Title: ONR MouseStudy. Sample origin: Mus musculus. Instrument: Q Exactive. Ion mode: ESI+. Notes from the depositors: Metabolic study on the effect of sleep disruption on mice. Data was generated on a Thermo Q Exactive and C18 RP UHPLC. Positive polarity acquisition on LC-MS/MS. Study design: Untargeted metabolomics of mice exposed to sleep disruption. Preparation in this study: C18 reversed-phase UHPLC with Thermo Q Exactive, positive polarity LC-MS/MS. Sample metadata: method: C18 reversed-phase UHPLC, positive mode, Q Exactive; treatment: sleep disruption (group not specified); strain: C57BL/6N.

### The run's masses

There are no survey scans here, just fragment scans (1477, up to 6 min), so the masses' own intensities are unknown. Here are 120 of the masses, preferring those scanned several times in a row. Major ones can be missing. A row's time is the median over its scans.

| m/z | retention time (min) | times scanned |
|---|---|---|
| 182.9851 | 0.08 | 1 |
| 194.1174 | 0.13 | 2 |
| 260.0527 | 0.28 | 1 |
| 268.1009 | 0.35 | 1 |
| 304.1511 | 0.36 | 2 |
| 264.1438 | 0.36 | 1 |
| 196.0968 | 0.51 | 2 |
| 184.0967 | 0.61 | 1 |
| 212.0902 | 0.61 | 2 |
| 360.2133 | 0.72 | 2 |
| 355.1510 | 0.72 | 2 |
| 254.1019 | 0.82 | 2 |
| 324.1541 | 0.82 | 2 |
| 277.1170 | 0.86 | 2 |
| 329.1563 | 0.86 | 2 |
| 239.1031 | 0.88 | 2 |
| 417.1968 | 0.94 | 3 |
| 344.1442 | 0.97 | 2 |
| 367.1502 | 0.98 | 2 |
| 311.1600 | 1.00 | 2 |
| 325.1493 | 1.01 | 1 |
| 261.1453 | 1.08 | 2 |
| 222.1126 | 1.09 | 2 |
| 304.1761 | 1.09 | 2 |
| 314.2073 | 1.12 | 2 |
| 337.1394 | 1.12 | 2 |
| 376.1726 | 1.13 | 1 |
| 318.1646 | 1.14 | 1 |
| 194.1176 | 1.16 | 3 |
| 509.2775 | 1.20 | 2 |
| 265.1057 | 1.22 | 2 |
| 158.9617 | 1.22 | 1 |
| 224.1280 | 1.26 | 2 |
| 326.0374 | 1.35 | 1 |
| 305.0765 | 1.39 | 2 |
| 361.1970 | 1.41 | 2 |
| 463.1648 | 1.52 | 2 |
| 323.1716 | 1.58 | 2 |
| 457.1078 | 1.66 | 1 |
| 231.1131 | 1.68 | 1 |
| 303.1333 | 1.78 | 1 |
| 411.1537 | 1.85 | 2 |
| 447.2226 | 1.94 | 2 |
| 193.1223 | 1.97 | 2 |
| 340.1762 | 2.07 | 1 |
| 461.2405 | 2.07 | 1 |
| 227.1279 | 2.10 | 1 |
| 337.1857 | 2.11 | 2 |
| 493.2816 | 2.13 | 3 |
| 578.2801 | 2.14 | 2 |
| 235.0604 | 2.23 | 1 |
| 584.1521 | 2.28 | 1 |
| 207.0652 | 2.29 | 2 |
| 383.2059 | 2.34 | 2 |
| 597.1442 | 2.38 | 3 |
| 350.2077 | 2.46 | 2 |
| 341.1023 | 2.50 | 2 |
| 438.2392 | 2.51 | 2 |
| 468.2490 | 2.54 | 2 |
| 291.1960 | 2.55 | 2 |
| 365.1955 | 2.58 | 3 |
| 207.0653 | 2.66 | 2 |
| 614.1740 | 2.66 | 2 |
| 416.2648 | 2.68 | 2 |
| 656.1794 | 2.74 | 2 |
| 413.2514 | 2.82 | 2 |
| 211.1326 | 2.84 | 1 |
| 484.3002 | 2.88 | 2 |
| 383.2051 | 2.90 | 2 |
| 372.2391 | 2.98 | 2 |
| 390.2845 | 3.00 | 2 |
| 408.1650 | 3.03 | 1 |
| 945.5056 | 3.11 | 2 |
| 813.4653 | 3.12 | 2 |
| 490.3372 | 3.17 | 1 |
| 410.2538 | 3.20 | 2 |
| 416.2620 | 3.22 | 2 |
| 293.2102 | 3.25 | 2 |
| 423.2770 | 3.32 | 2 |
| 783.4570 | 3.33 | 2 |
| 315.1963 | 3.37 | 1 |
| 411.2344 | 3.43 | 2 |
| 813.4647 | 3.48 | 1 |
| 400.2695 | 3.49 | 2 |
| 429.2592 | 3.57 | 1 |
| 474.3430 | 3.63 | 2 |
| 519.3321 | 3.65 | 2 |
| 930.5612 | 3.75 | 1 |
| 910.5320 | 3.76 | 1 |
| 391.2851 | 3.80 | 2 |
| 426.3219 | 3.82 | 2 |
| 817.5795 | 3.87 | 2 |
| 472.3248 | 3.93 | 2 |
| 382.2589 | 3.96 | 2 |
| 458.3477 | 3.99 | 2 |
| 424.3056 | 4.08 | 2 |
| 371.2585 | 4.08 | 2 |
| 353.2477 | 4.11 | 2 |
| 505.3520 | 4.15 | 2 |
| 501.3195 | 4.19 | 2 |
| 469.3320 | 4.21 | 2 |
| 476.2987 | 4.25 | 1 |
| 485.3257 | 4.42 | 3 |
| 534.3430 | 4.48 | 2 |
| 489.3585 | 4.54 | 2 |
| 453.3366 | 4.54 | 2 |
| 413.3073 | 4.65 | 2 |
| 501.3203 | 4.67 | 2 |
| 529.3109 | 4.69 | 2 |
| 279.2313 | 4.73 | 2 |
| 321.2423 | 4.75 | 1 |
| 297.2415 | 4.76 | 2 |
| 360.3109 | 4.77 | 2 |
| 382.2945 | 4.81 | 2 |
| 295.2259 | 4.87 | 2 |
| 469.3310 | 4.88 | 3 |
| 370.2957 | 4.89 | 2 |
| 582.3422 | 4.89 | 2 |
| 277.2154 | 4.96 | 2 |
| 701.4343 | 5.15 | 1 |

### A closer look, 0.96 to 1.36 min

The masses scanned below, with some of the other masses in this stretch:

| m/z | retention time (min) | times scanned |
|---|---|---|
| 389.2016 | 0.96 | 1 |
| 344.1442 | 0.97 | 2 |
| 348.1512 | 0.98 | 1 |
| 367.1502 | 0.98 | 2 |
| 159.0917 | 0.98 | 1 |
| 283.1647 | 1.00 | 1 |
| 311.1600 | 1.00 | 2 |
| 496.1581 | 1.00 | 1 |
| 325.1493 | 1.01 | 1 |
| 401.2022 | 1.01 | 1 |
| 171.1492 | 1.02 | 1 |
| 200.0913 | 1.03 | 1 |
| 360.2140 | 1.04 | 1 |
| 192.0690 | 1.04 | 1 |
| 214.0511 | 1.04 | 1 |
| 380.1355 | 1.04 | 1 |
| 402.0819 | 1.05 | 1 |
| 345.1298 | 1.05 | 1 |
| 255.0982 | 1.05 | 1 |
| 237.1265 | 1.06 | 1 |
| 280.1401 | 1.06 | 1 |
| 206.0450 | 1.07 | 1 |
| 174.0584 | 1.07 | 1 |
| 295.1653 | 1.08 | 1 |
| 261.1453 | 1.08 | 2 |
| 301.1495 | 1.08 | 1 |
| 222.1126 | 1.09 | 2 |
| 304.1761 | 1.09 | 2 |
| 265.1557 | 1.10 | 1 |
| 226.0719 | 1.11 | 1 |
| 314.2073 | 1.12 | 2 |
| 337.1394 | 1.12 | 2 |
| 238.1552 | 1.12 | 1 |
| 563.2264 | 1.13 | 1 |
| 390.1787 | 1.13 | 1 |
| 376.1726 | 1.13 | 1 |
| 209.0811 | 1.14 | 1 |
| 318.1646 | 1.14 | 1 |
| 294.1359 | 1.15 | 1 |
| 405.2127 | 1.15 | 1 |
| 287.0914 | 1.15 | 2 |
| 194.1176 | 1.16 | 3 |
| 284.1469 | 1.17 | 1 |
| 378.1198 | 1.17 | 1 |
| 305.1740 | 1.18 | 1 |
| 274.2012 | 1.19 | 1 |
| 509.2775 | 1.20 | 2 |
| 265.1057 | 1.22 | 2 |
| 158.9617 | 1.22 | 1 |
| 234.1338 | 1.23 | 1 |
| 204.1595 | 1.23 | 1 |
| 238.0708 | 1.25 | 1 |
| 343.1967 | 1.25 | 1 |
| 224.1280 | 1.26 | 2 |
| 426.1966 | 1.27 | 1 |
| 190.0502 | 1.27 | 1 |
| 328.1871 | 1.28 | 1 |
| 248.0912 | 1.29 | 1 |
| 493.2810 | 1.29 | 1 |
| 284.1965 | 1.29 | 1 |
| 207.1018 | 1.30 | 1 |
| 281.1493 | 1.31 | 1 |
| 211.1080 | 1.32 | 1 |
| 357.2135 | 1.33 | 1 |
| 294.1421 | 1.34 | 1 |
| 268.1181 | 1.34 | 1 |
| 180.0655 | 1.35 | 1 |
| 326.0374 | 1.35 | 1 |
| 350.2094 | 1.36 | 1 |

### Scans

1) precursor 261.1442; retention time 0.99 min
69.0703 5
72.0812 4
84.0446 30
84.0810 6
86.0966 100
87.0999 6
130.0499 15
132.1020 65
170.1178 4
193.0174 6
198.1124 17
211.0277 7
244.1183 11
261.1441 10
C11H20N2O5, [M+H]+: gamma-Glutamylleucine or an isomer (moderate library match). CC(C)CC(NC(=O)CCC(N)C(=O)O)C(=O)O. Compound class: Carboxylic acids and derivatives.
Assigned peaks:
  84.0446 C4H6NO+
  86.0966 C5H12N+
  130.0499 C5H8NO3+
  132.1020 C6H14NO2+
  170.1178 C9H16NO2+ (C2H5NO3 lost)
  198.1124 C10H16NO3+ (CH5NO2 lost)
  244.1183 C11H18NO5+ (NH3 lost)
  261.1441 C11H21N2O5+ (precursor)

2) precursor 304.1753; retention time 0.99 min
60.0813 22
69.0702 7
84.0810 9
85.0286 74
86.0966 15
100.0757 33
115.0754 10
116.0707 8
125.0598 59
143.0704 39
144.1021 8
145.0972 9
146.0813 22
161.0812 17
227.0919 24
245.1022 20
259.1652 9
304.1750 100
Lipid: CAR 7:1;O2 (C14H25NO6, [M+H]+).
Assigned peaks:
  60.0813 C3H10N+
  69.0702 C5H9+
  84.0810 C5H10N+
  85.0286 C4H5O2+
  86.0966 C5H12N+
  100.0757 C5H10NO+
  115.0754 C6H11O2+
  116.0707 C5H10NO2+
  125.0598 C7H9O2+
  143.0704 C7H11O3+
  144.1021 C7H14NO2+
  146.0813 C6H12NO3+
  161.0812 C7H13O4+
  227.0919 C11H15O5+
  245.1022 C11H17O6+ (C3H9N lost)
  304.1750 C14H26NO6+ (precursor)

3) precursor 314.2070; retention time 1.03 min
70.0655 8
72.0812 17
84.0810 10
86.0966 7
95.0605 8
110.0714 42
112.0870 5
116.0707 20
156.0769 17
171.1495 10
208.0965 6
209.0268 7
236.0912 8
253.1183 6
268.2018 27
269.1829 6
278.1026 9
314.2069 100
The ion is C15H28N3O4+. (p = 0.99). Likely class: Carboxylic acids and derivatives.
Assigned peaks:
  70.0655 C4H8N+
  72.0812 C4H10N+
  84.0810 C5H10N+
  86.0966 C5H12N+
  95.0605 C5H7N2+
  110.0714 C5H8N3+
  112.0870 C5H10N3+
  116.0707 C5H10NO2+
  156.0769 C6H10N3O2+
  171.1495 C9H19N2O+
  268.2018 C14H26N3O2+ (CH2O2 lost)
  314.2069 C15H28N3O4+ (precursor)

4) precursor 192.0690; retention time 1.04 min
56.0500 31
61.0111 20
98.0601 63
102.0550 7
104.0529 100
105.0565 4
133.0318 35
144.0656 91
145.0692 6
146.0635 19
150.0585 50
[M+H]+ of N-acetyl-dl-methionine (C7H13NO3S); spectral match. CSCCC(NC(C)=O)C(=O)O Alternative with the same formula: CCCC(=O)NC(CS)C(=O)O. Class: Carboxylic acids and derivatives.
Assigned peaks:
  56.0500 C3H6N+
  61.0111 C2H5S+
  98.0601 C5H8NO+ (C2H6O2S lost)
  102.0550 C4H8NO2+ (C3H6OS lost)
  104.0529 C4H10NS+ (C3H4O3 lost)
  133.0318 C5H9O2S+ (C2H5NO lost)
  144.0656 C6H10NO3+ (CH4S lost)
  146.0635 C6H12NOS+ (CH2O2 lost)
  150.0585 C5H12NO2S+ (C2H2O lost)

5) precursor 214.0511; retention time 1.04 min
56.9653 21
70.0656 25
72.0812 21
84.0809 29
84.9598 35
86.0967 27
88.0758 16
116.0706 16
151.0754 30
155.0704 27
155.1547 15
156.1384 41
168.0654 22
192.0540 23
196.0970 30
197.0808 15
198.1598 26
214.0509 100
Comes out with scan 4, and the two masses fit one molecule, C7H13NO3S, as [M+H]+ there and [M+Na]+ here. Without that clue: No confident formula. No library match.

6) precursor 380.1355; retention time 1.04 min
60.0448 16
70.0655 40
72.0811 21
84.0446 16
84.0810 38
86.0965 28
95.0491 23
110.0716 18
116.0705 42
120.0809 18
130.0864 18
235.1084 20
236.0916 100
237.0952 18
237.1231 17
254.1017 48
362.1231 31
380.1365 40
Tentative composition C18H22NO8+. A better scan would help confirm this. (p = 0.62).
Assigned peaks:
  60.0448 C2H6NO+
  70.0655 C4H8N+
  72.0811 C4H10N+
  84.0446 C4H6NO+
  84.0810 C5H10N+
  86.0965 C5H12N+
  95.0491 C6H7O+
  116.0705 C5H10NO2+
  120.0809 C8H10N+
  130.0864 C6H12NO2+
  236.0916 C12H14NO4+
  254.1017 C12H16NO5+
  362.1231 C18H20NO7+ (H2O lost)
  380.1365 C18H22NO8+ (precursor)

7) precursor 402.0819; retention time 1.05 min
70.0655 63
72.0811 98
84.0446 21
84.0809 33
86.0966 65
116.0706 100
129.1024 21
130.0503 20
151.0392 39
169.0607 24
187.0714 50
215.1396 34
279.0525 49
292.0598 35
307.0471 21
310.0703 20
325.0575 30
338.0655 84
Mass differences fit CH2O2 + H2O to 338.0655. Low-mass fragments fit 169.0607 C7H9N2O3+, 130.0503 C5H8NO3+, 116.0706 C5H10NO2+, 86.0966 C5H12N+, 84.0809 C5H10N+, 84.0446 C4H6NO+, 72.0811 C4H10N+, 70.0655 C4H8N+. Often a marker: 86.0966 (leucine or isoleucine immonium), 84.0809 (lysine or pipecolate immonium), 84.0446 (glutamate or glutamine fragment); isomers are possible. Tentative formulas, best first: C11H22N3O9P2+, score 0.09. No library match.

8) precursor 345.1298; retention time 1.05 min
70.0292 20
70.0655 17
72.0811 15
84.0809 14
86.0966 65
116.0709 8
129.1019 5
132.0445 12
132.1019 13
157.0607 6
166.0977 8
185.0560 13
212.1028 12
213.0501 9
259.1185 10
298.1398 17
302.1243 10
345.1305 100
Mass differences fit HNCO to 302.1243. Tentative formulas, best first: C14H21N2O8+, score 0.60. Top candidate: [M+H]+ of C14H20N2O8. Under C14H21N2O8+: peaks explained: 302.1243 C13H20NO7+, 259.1185 C12H19O6+, 213.0501 C8H9N2O5+, 185.0560 C7H9N2O4+, 157.0607 C6H9N2O3+, 132.1019 C6H14NO2+, 132.0445 C8H6NO+, 129.1019 C6H13N2O+, 116.0709 C5H10NO2+, 86.0966 C5H12N+, 84.0809 C5H10N+, 72.0811 C4H10N+, 70.0655 C4H8N+, 70.0292 C3H4NO+. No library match.

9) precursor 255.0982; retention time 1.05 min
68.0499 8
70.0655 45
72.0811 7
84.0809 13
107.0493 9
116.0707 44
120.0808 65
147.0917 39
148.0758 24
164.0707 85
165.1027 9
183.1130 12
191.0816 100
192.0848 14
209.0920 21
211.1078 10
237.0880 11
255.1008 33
The ion is C11H15N2O5+. (p = 0.99). Likely class: Carboxylic acids and derivatives.
Assigned peaks:
  68.0499 C4H6N+
  70.0655 C4H8N+
  72.0811 C4H10N+
  84.0809 C5H10N+
  107.0493 C7H7O+
  116.0707 C5H10NO2+
  120.0808 C8H10N+
  147.0917 C9H11N2+
  148.0758 C9H10NO+
  164.0707 C9H10NO2+ (C2H5NO3 lost)
  165.1027 C9H13N2O+ (C2H2O4 lost)
  183.1130 C9H15N2O2+ (C2O3 lost)
  191.0816 C10H11N2O2+ (CH2O2 + H2O lost)
  209.0920 C10H13N2O3+ (CH2O2 lost)
  211.1078 C10H15N2O3+ (CO2 lost)
  237.0880 C11H13N2O4+ (H2O lost)

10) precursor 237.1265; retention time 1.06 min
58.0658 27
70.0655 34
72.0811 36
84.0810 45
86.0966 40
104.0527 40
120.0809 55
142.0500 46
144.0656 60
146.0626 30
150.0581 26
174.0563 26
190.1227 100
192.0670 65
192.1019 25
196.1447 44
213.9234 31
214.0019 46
Mass differences fit C3H9NO2 to 146.0626. Low-mass fragments fit 86.0966 C5H12N+, 84.0810 C5H10N+, 72.0811 C4H10N+, 70.0655 C4H8N+, 58.0658 C3H8N+. Often a marker: 86.0966 (leucine or isoleucine immonium), 84.0810 (lysine or pipecolate immonium), 70.0655 (proline immonium); isomers are possible. No confident formula. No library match.

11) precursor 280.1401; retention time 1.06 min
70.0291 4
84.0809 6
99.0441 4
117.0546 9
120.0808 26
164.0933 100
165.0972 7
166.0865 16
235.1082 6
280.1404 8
Tentative composition C12H18N5O3+. (p = 0.61).
Assigned peaks:
  70.0291 C3H4NO+
  84.0809 C5H10N+
  99.0441 C5H7O2+
  117.0546 C5H9O3+
  120.0808 C8H10N+
  164.0933 C7H10N5+
  166.0865 C9H12NO2+
  280.1404 C12H18N5O3+ (precursor)
Ranked candidates for C12H17N5O3 [M+H]+:
  CN(C)c1ncnc2c1ncn2C1CC(O)C(CO)O1: 0.08
  N6-Ethyl-deoxyadenosine, CCNc1ncnc2c1ncn2C1CC(O)C(CO)O1: 0.04
  none of these: 0.88

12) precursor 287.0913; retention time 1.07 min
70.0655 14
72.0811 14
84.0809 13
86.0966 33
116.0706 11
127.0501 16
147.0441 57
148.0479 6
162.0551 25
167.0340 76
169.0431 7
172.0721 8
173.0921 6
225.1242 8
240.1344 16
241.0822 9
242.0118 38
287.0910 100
Low-mass fragments fit 127.0501 C5H7N2O2+, 116.0706 C5H10NO2+, 86.0966 C5H12N+, 84.0809 C5H10N+, 72.0811 C4H10N+, 70.0655 C4H8N+. Often a marker: 86.0966 (leucine or isoleucine immonium), 84.0809 (lysine or pipecolate immonium), 70.0655 (proline immonium); isomers are possible. No confident formula. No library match.

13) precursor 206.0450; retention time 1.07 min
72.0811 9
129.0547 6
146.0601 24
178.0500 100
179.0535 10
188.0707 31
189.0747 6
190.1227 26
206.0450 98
[M+H]+ of C10H7NO4, probably xanthurenic acid, O=C(O)c1cc(O)c2cccc(O)c2n1. (p = 0.73). Likely class: Quinolines and derivatives.
Assigned peaks:
  178.0500 C9H8NO3+ (CO lost)
  206.0450 C10H8NO4+ (precursor)
Ranked candidates for C10H7NO4 [M+H]+:
  xanthurenic acid, O=C(O)c1cc(O)c2cccc(O)c2n1: 0.73
  none of these: 0.27

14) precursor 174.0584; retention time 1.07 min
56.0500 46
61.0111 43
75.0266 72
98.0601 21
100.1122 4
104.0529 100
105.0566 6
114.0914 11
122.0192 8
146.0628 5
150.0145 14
Comes out with scan 4, and together they fit one molecule, C7H13NO3S, as [M+H]+ there and [M+H-H2O]+ here. So this ion is probably C7H12NO2S+.
Assigned peaks:
  56.0500 C3H6N+
  61.0111 C2H5S+
  75.0266 C3H7S+ (C4H5NO2 lost)
  98.0601 C5H8NO+ (C2H4OS lost)
  104.0529 C4H10NS+ (C3H2O2 lost)
  114.0914 C6H12NO+ (COS lost)
  146.0628 C6H12NOS+ (CO lost)

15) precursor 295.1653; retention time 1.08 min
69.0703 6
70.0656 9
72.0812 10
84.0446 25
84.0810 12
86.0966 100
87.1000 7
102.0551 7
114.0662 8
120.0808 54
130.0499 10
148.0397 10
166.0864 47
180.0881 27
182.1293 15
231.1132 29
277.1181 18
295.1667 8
Likely H-Leu-Tyr-OH, CC(C)CC(N)C(=O)NC(Cc1ccc(O)cc1)C(=O)O or a close isomer (C15H22N2O4, [M+H]+). (p = 0.72). Likely class: Carboxylic acids and derivatives.
Assigned peaks:
  69.0703 C5H9+
  70.0656 C4H8N+
  72.0812 C4H10N+
  84.0446 C4H6NO+
  84.0810 C5H10N+
  86.0966 C5H12N+
  102.0551 C4H8NO2+
  120.0808 C8H10N+
  130.0499 C5H8NO3+
  148.0397 C8H6NO2+
  166.0864 C9H12NO2+
  231.1132 C13H15N2O2+
  295.1667 C15H23N2O4+ (precursor)

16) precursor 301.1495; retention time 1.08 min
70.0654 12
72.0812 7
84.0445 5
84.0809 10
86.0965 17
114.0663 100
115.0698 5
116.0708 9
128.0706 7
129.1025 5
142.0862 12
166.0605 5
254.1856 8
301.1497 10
Ion C12H21N4O5+, likely [M+H]+ of C12H20N4O5; structure open. (p = 0.85).
Assigned peaks:
  70.0654 C4H8N+
  72.0812 C4H10N+
  84.0445 C4H6NO+
  84.0809 C5H10N+
  86.0965 C5H12N+
  114.0663 C4H8N3O+
  128.0706 C6H10NO2+
  129.1025 C6H13N2O+
  142.0862 C7H12NO2+
  166.0605 C7H8N3O2+
  301.1497 C12H21N4O5+ (precursor)

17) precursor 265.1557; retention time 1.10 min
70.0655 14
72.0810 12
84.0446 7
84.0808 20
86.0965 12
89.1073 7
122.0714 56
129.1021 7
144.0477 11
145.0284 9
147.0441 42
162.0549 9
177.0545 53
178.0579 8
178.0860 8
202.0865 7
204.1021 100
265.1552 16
Ion C14H21N2O3+, likely [M+H]+ of C14H20N2O3; structure open. A better scan would help confirm this. (p = 0.71).
Assigned peaks:
  70.0655 C4H8N+
  72.0810 C4H10N+
  84.0446 C4H6NO+
  84.0808 C5H10N+
  86.0965 C5H12N+
  89.1073 C4H13N2+
  129.1021 C6H13N2O+
  145.0284 C9H5O2+
  147.0441 C9H7O2+
  162.0549 C9H8NO2+
  177.0545 C10H9O3+ (C4H12N2 lost)
  178.0860 C10H12NO2+ (C4H9NO lost)
  202.0865 C12H12NO2+
  204.1021 C12H14NO2+ (C2H7NO lost)
  265.1552 C14H21N2O3+ (precursor)
Ranked candidates for C14H20N2O3 [M+H]+:
  N-(5-aminopentyl)-3-(3,4-dihydroxyphenyl)prop-2-enamide, NCCCCCNC(=O)C=Cc1ccc(O)c(O)c1 (in silico): 0.16
  none of these: 0.84

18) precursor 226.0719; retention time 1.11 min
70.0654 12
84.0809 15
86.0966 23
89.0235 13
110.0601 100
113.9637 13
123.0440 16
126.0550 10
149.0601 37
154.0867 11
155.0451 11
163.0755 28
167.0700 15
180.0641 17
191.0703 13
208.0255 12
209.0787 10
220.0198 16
Ion C10H12NO5+, likely [M+H]+ of C10H11NO5; structure open. (p = 0.95).
Assigned peaks:
  70.0654 C4H8N+
  89.0235 C3H5O3+
  110.0601 C6H8NO+
  123.0440 C7H7O2+
  126.0550 C6H8NO2+
  149.0601 C9H9O2+ (CH3NO3 lost)
  154.0867 C8H12NO2+ (C2O3 lost)
  167.0700 C9H11O3+ (CHNO2 lost)

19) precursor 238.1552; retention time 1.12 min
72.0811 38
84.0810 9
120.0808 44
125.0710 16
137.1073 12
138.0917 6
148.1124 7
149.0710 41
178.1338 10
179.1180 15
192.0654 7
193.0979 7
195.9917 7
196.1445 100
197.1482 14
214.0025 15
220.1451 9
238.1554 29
Ion C12H20N3O2+, likely [M+H]+ of C12H19N3O2; structure open. (p = 0.77).
Assigned peaks:
  72.0811 C4H10N+
  84.0810 C5H10N+
  120.0808 C8H10N+
  125.0710 C6H9N2O+
  137.1073 C8H13N2+
  138.0917 C8H12NO+
  148.1124 C10H14N+ (C2H6N2O2 lost)
  149.0710 C8H9N2O+ (C4H11NO lost)
  178.1338 C10H16N3+ (C2H4O2 lost)
  179.1180 C10H15N2O+ (C2H5NO lost)
  193.0979 C10H13N2O2+ (C2H7N lost)
  196.1445 C10H18N3O+ (C2H2O lost)
  220.1451 C12H18N3O+ (H2O lost)
  238.1554 C12H20N3O2+ (precursor)

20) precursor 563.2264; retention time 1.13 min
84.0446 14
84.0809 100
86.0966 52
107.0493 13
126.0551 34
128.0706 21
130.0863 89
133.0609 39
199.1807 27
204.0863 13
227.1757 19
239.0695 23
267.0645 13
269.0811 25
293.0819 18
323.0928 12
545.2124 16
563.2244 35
Tentative composition C27H35N2O11+. A better scan would help confirm this. (p = 0.66).
Assigned peaks:
  84.0446 C4H6NO+
  84.0809 C5H10N+
  86.0966 C5H12N+
  107.0493 C7H7O+
  126.0551 C6H8NO2+
  128.0706 C6H10NO2+
  130.0863 C6H12NO2+
  133.0609 C4H9N2O3+
  199.1807 C11H23N2O+
  204.0863 C8H14NO5+
  227.1757 C12H23N2O2+
  239.0695 C15H11O3+
  267.0645 C16H11O4+
  269.0811 C16H13O4+
  323.0928 C19H15O5+
  545.2124 C27H33N2O10+ (H2O lost)
  563.2244 C27H35N2O11+ (precursor)

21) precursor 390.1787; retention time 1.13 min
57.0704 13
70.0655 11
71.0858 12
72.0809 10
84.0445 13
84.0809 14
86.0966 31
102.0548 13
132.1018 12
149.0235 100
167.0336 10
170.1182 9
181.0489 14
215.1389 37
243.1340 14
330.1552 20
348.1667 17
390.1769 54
Mass differences fit C2H2O to 348.1667. Low-mass fragments fit 170.1182 C9H16NO2+, 102.0548 C4H8NO2+, 86.0966 C5H12N+, 84.0809 C5H10N+, 84.0445 C4H6NO+, 72.0809 C4H10N+, 71.0858 C5H11+, 70.0655 C4H8N+, 57.0704 C4H9+. Often a marker: 86.0966 (leucine or isoleucine immonium); isomers are possible. No confident formula. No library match.

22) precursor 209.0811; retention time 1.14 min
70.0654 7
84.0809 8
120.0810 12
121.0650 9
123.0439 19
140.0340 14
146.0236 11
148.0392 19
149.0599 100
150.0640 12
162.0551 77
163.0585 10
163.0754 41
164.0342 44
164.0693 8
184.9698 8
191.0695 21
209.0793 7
Mass differences fit H2O to 191.0695, CH2O2 to 163.0754, C2H4O2 to 149.0599. Low-mass fragments fit 140.0340 C6H6NO3+, 70.0654 C4H8N+. No confident formula. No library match.

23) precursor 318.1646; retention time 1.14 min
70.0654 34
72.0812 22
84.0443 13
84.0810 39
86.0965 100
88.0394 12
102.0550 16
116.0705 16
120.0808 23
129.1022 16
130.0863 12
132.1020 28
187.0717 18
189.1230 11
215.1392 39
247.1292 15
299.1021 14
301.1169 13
Ion C13H24N3O6+, likely [M+H]+ of C13H23N3O6; structure open. A better scan would help confirm this. (p = 0.74).
Assigned peaks:
  70.0654 C4H8N+
  72.0812 C4H10N+
  84.0443 C4H6NO+
  84.0810 C5H10N+
  86.0965 C5H12N+
  88.0394 C3H6NO2+
  102.0550 C4H8NO2+
  116.0705 C5H10NO2+
  120.0808 C8H10N+
  129.1022 C6H13N2O+
  130.0863 C6H12NO2+
  132.1020 C6H14NO2+
  187.0717 C7H11N2O4+
  189.1230 C8H17N2O3+
  215.1392 C10H19N2O3+
  247.1292 C10H19N2O5+ (C3H5NO lost)
Ranked candidates for C13H23N3O6 [M+H]+:
  Gly-Ile-Glu, CCC(C)C(NC(=O)CN)C(=O)NC(CCC(=O)O)C(=O)O: 0.04
  Gly-Glu-Leu, CC(C)CC(NC(=O)C(CCC(=O)O)NC(=O)CN)C(=O)O: 0.04
  Gly-Leu-Glu, CC(C)CC(NC(=O)CN)C(=O)NC(CCC(=O)O)C(=O)O: 0.03
  Leu-Gly-Glu, CC(C)CC(N)C(=O)NCC(=O)NC(CCC(=O)O)C(=O)O: 0.03
  none of these: 0.86

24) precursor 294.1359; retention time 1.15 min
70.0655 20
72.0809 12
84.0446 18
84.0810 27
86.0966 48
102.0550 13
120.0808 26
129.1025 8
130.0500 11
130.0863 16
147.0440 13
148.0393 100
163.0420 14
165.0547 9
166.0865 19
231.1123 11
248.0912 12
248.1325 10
Low-mass fragments fit 130.0500 C5H8NO3+, 129.1025 C6H13N2O+, 120.0808 C8H10N+, 102.0550 C4H8NO2+, 86.0966 C5H12N+, 84.0810 C5H10N+, 84.0446 C4H6NO+, 72.0809 C4H10N+, 70.0655 C4H8N+. Often a marker: 120.0808 (phenylalanine immonium), 86.0966 (leucine or isoleucine immonium), 84.0810 (lysine or pipecolate immonium); isomers are possible. Tentative formulas, best first: C12H24NO5S+, score 0.41. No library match.

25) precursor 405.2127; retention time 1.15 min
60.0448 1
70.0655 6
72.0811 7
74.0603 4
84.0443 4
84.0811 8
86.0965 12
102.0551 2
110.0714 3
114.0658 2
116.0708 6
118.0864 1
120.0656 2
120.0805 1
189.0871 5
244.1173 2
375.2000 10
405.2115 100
Low-mass fragments fit 120.0805 C8H10N+, 120.0656 C4H10NO3+, 118.0864 C5H12NO2+, 116.0708 C5H10NO2+, 114.0658 C4H8N3O+, 102.0551 C4H8NO2+, 86.0965 C5H12N+, 84.0811 C5H10N+, 84.0443 C4H6NO+, 74.0603 C3H8NO+, 72.0811 C4H10N+, 70.0655 C4H8N+, 60.0448 C2H6NO+. Often a marker: 86.0965 (leucine or isoleucine immonium), 84.0811 (lysine or pipecolate immonium), 84.0443 (glutamate or glutamine fragment); isomers are possible. No confident formula. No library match.

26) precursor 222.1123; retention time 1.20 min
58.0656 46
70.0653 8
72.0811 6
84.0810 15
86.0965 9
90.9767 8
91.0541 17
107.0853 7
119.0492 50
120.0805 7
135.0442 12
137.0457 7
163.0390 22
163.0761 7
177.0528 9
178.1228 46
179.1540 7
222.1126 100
The ion is C12H16NO3+. (p = 1.00).
Assigned peaks:
  58.0656 C3H8N+
  70.0653 C4H8N+
  72.0811 C4H10N+
  84.0810 C5H10N+
  86.0965 C5H12N+
  91.0541 C7H7+
  107.0853 C8H11+
  119.0492 C8H7O+
  120.0805 C8H10N+
  135.0442 C8H7O2+ (C4H9NO lost)
  163.0390 C9H7O3+ (C3H9N lost)
  163.0761 C10H11O2+ (C2H5NO lost)
  178.1228 C11H16NO+ (CO2 lost)
  222.1126 C12H16NO3+ (precursor)
Ranked candidates for C12H16NO3 [M]+:
  C[N+](C)(C)CC(=O)c1ccc(C(=O)O)cc1 (in silico): 0.09
  C[N+](C)(C)C(C(=O)O)C(=O)c1ccccc1 (in silico): 0.07
  none of these: 0.84

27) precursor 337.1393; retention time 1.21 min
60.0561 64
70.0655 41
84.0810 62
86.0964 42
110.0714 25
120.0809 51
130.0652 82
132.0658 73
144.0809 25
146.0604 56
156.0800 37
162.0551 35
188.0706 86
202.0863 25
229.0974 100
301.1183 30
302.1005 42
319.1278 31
Ion C16H21N2O6+, likely [M+H]+ of C16H20N2O6; structure open. (p = 0.89).
Assigned peaks:
  70.0655 C4H8N+
  84.0810 C5H10N+
  86.0964 C5H12N+
  120.0809 C8H10N+
  130.0652 C9H8N+
  132.0658 C5H10NO3+
  144.0809 C10H10N+
  146.0604 C9H8NO+
  156.0800 C11H10N+
  162.0551 C9H8NO2+
  188.0706 C11H10NO2+
  202.0863 C12H12NO2+
  229.0974 C13H13N2O2+
  301.1183 C16H17N2O4+ (2 H2O lost)
  302.1005 C16H16NO5+ (H2O + NH3 lost)
  319.1278 C16H19N2O5+ (H2O lost)

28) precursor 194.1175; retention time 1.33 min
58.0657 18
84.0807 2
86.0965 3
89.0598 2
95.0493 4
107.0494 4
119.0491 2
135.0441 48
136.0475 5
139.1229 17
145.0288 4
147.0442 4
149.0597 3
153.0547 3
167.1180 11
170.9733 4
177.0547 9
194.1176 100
Ion C11H16NO2+, likely [M+H]+ of C11H15NO2; structure open. (p = 0.90).
Assigned peaks:
  58.0657 C3H8N+
  84.0807 C5H10N+
  86.0965 C5H12N+
  95.0493 C6H7O+ (C5H9NO lost)
  107.0494 C7H7O+ (C4H9NO lost)
  119.0491 C8H7O+ (C3H9NO lost)
  135.0441 C8H7O2+ (C3H9N lost)
  149.0597 C9H9O2+ (C2H7N lost)
  194.1176 C11H16NO2+ (precursor)

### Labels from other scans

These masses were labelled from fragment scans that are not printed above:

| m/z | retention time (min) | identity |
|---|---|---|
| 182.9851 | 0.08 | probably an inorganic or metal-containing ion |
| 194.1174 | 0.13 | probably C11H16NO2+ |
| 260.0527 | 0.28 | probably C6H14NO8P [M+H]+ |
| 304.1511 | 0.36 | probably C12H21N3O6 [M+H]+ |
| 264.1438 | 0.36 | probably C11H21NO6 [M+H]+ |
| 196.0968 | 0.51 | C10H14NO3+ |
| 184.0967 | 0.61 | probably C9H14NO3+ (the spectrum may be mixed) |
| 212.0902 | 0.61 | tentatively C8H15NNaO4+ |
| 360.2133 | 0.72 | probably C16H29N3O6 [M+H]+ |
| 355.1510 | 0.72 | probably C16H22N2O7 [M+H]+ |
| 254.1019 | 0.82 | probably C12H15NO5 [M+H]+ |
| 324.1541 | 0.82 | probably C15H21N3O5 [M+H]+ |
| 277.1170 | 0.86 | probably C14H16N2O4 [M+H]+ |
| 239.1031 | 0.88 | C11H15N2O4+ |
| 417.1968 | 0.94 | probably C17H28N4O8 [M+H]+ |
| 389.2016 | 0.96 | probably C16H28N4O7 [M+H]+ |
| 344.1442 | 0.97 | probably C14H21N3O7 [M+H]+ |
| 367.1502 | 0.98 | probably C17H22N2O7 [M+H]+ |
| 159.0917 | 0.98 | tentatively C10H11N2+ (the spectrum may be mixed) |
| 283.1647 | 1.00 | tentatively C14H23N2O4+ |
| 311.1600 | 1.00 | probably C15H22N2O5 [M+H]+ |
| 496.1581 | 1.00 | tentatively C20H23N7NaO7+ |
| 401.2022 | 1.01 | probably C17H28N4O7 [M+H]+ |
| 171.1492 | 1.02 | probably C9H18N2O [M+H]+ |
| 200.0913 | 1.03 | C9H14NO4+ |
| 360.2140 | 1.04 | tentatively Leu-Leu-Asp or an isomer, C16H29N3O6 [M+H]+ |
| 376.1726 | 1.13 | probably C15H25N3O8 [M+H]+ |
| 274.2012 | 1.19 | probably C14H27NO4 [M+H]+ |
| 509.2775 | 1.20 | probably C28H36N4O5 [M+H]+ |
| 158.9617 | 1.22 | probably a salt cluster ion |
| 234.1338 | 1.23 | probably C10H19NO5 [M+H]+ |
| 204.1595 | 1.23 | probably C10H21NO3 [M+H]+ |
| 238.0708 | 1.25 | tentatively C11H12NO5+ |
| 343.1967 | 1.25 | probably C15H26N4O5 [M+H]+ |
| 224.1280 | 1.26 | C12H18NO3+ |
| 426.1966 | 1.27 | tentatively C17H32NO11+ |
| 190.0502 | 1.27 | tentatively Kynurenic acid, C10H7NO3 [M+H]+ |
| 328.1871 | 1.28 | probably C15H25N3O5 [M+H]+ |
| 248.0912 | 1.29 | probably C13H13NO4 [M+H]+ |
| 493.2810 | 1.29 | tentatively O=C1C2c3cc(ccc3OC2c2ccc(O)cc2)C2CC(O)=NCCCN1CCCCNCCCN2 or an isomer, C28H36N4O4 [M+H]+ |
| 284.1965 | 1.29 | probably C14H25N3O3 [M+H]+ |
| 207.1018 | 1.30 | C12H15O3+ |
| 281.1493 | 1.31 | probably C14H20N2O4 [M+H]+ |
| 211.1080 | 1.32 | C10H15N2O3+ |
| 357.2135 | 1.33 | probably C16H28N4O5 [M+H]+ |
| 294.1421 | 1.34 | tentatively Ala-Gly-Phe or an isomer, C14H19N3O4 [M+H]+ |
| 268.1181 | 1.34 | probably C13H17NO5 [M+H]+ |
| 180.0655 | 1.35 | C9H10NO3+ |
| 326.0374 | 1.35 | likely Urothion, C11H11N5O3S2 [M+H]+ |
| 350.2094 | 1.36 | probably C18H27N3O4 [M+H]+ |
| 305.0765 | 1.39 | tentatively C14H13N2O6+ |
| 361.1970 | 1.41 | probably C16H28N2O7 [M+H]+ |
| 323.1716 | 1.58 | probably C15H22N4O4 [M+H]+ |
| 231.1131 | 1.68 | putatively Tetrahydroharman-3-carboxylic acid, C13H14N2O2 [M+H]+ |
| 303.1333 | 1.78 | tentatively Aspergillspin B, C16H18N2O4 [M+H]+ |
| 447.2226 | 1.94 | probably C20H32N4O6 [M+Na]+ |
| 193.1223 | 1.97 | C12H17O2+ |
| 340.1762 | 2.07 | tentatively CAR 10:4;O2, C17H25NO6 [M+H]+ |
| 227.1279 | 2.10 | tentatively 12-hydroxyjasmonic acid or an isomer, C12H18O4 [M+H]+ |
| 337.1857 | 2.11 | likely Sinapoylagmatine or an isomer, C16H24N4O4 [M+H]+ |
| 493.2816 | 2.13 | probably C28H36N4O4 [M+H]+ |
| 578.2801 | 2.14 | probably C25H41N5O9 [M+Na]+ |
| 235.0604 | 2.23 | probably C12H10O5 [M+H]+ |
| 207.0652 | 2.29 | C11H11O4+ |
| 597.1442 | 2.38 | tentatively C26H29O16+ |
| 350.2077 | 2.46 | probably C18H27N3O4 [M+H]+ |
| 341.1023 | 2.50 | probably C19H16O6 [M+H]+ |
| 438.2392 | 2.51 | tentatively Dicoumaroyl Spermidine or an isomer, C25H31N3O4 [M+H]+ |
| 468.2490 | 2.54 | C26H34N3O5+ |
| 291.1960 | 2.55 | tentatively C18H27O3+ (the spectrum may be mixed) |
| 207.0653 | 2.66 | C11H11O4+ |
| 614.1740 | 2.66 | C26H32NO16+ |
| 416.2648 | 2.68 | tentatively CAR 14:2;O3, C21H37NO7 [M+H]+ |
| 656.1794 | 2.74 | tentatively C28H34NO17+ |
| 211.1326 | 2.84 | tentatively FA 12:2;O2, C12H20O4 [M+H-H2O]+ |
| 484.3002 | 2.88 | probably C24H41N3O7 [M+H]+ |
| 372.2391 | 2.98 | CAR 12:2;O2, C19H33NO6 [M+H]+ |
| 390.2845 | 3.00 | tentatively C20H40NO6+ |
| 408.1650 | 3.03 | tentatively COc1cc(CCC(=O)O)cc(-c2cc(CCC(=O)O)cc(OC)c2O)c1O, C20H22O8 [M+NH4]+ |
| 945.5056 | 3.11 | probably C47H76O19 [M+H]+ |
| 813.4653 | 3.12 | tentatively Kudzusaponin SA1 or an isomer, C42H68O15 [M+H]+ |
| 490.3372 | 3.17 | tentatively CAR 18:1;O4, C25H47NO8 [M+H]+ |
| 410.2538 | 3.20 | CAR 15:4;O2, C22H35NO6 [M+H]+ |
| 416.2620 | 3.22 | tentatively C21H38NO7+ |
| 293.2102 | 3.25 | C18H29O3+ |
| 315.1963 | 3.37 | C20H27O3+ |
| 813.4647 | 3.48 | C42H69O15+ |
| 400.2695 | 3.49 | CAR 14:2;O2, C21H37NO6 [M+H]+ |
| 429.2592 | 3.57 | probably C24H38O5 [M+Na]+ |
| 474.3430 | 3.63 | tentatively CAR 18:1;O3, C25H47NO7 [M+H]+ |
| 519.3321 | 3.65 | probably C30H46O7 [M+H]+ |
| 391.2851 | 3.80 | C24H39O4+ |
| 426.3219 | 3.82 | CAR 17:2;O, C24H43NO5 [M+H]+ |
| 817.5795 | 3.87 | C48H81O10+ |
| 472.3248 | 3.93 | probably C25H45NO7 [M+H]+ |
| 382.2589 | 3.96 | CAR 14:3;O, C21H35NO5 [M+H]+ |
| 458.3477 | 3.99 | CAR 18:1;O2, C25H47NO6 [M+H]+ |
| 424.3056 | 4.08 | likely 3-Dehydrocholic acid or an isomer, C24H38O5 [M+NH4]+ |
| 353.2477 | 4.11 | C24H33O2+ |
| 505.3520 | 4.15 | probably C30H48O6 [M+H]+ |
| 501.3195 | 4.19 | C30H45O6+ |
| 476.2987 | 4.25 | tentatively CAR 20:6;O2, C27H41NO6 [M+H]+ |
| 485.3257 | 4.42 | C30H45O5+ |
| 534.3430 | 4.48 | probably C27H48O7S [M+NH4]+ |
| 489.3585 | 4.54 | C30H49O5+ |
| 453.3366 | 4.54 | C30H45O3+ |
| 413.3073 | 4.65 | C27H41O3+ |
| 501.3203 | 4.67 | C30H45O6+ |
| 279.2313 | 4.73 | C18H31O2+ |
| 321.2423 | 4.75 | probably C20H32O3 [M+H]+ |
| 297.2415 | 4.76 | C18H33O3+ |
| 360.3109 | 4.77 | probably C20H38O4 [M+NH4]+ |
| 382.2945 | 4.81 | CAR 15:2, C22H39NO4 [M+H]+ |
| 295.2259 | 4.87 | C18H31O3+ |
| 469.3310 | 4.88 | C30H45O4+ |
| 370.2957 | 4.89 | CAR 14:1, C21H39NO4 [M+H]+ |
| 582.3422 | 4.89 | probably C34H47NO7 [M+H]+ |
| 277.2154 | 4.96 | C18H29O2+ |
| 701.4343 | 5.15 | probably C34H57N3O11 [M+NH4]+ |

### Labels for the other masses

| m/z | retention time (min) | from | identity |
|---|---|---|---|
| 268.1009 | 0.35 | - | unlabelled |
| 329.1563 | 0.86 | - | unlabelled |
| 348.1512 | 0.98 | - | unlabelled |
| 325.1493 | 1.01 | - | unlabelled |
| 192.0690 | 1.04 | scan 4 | putatively N-acetyl-dl-methionine or an isomer, C7H13NO3S [M+H]+ |
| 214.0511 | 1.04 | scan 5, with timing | probably [M+Na]+ of the molecule that gives 192.0690 (putatively N-acetyl-dl-methionine or an isomer) |
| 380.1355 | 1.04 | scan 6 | tentatively C18H22NO8+ |
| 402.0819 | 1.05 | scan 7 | unlabelled |
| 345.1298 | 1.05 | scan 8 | unlabelled |
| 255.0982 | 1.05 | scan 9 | C11H15N2O5+ |
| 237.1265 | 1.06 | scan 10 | unlabelled |
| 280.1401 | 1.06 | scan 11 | tentatively C12H18N5O3+ |
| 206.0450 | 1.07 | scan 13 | likely xanthurenic acid, C10H7NO4 [M+H]+ |
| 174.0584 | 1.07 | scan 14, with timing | probably [M+H-H2O]+ of the molecule that gives 192.0690 (putatively N-acetyl-dl-methionine or an isomer) |
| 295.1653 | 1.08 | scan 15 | likely H-Leu-Tyr-OH or an isomer, C15H22N2O4 [M+H]+ |
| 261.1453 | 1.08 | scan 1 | tentatively gamma-Glutamylleucine or an isomer, C11H20N2O5 [M+H]+ |
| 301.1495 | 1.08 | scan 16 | probably C12H20N4O5 [M+H]+ |
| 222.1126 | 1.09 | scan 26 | C12H16NO3+ |
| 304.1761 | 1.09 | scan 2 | CAR 7:1;O2, C14H25NO6 [M+H]+ |
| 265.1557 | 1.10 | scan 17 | probably C14H20N2O3 [M+H]+ |
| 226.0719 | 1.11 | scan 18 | probably C10H11NO5 [M+H]+ |
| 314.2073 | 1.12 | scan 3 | C15H28N3O4+ |
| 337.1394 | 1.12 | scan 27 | probably C16H20N2O6 [M+H]+ |
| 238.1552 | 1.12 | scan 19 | probably C12H19N3O2 [M+H]+ |
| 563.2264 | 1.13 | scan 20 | tentatively C27H35N2O11+ |
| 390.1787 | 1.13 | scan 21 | unlabelled |
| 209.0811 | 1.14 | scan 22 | unlabelled |
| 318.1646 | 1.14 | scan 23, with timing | probably C13H23N3O6 [M+H]+, though it may just be [M+2Na-H]+ of the molecule that gives 274.2012 (C14H27NO4) |
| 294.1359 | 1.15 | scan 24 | unlabelled |
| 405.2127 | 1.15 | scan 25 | unlabelled |
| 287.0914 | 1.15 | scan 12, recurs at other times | unlabelled (perhaps background, or a peak's tail) |
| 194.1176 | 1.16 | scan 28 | probably C11H15NO2 [M+H]+ |
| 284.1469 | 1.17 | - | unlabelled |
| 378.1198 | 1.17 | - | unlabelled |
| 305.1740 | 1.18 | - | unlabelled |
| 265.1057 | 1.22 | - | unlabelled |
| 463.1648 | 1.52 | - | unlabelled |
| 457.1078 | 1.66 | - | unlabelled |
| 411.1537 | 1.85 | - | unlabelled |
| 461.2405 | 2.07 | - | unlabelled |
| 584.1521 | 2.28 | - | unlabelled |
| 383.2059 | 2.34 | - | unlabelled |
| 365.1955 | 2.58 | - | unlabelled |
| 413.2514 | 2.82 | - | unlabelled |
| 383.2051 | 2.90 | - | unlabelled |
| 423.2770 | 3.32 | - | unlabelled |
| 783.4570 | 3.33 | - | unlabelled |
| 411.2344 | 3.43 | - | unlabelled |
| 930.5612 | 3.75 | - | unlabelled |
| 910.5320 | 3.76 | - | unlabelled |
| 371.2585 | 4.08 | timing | probably [M+H-2H2O]+ of the molecule that gives 424.3056 (likely 3-Dehydrocholic acid or an isomer) |
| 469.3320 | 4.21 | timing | probably [M+H-2H2O]+ of the molecule that gives 505.3520 (C30H48O6) |
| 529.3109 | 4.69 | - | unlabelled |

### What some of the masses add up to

- At 1.04 min, 3 masses probably come from one molecule, putatively N-acetyl-dl-methionine or an isomer (C7H13NO3S): 192.0690 [M+H]+, 214.0511 [M+Na]+ and 174.0584 [M+H-H2O]+.
- At 4.08 min, 2 masses probably come from one molecule, likely 3-Dehydrocholic acid or an isomer (C24H38O5): 424.3056 [M+NH4]+ and 371.2585 [M+H-2H2O]+.
- At 4.15 min, 2 masses probably come from one molecule, C30H48O6: 505.3520 [M+H]+ and 469.3320 [M+H-2H2O]+.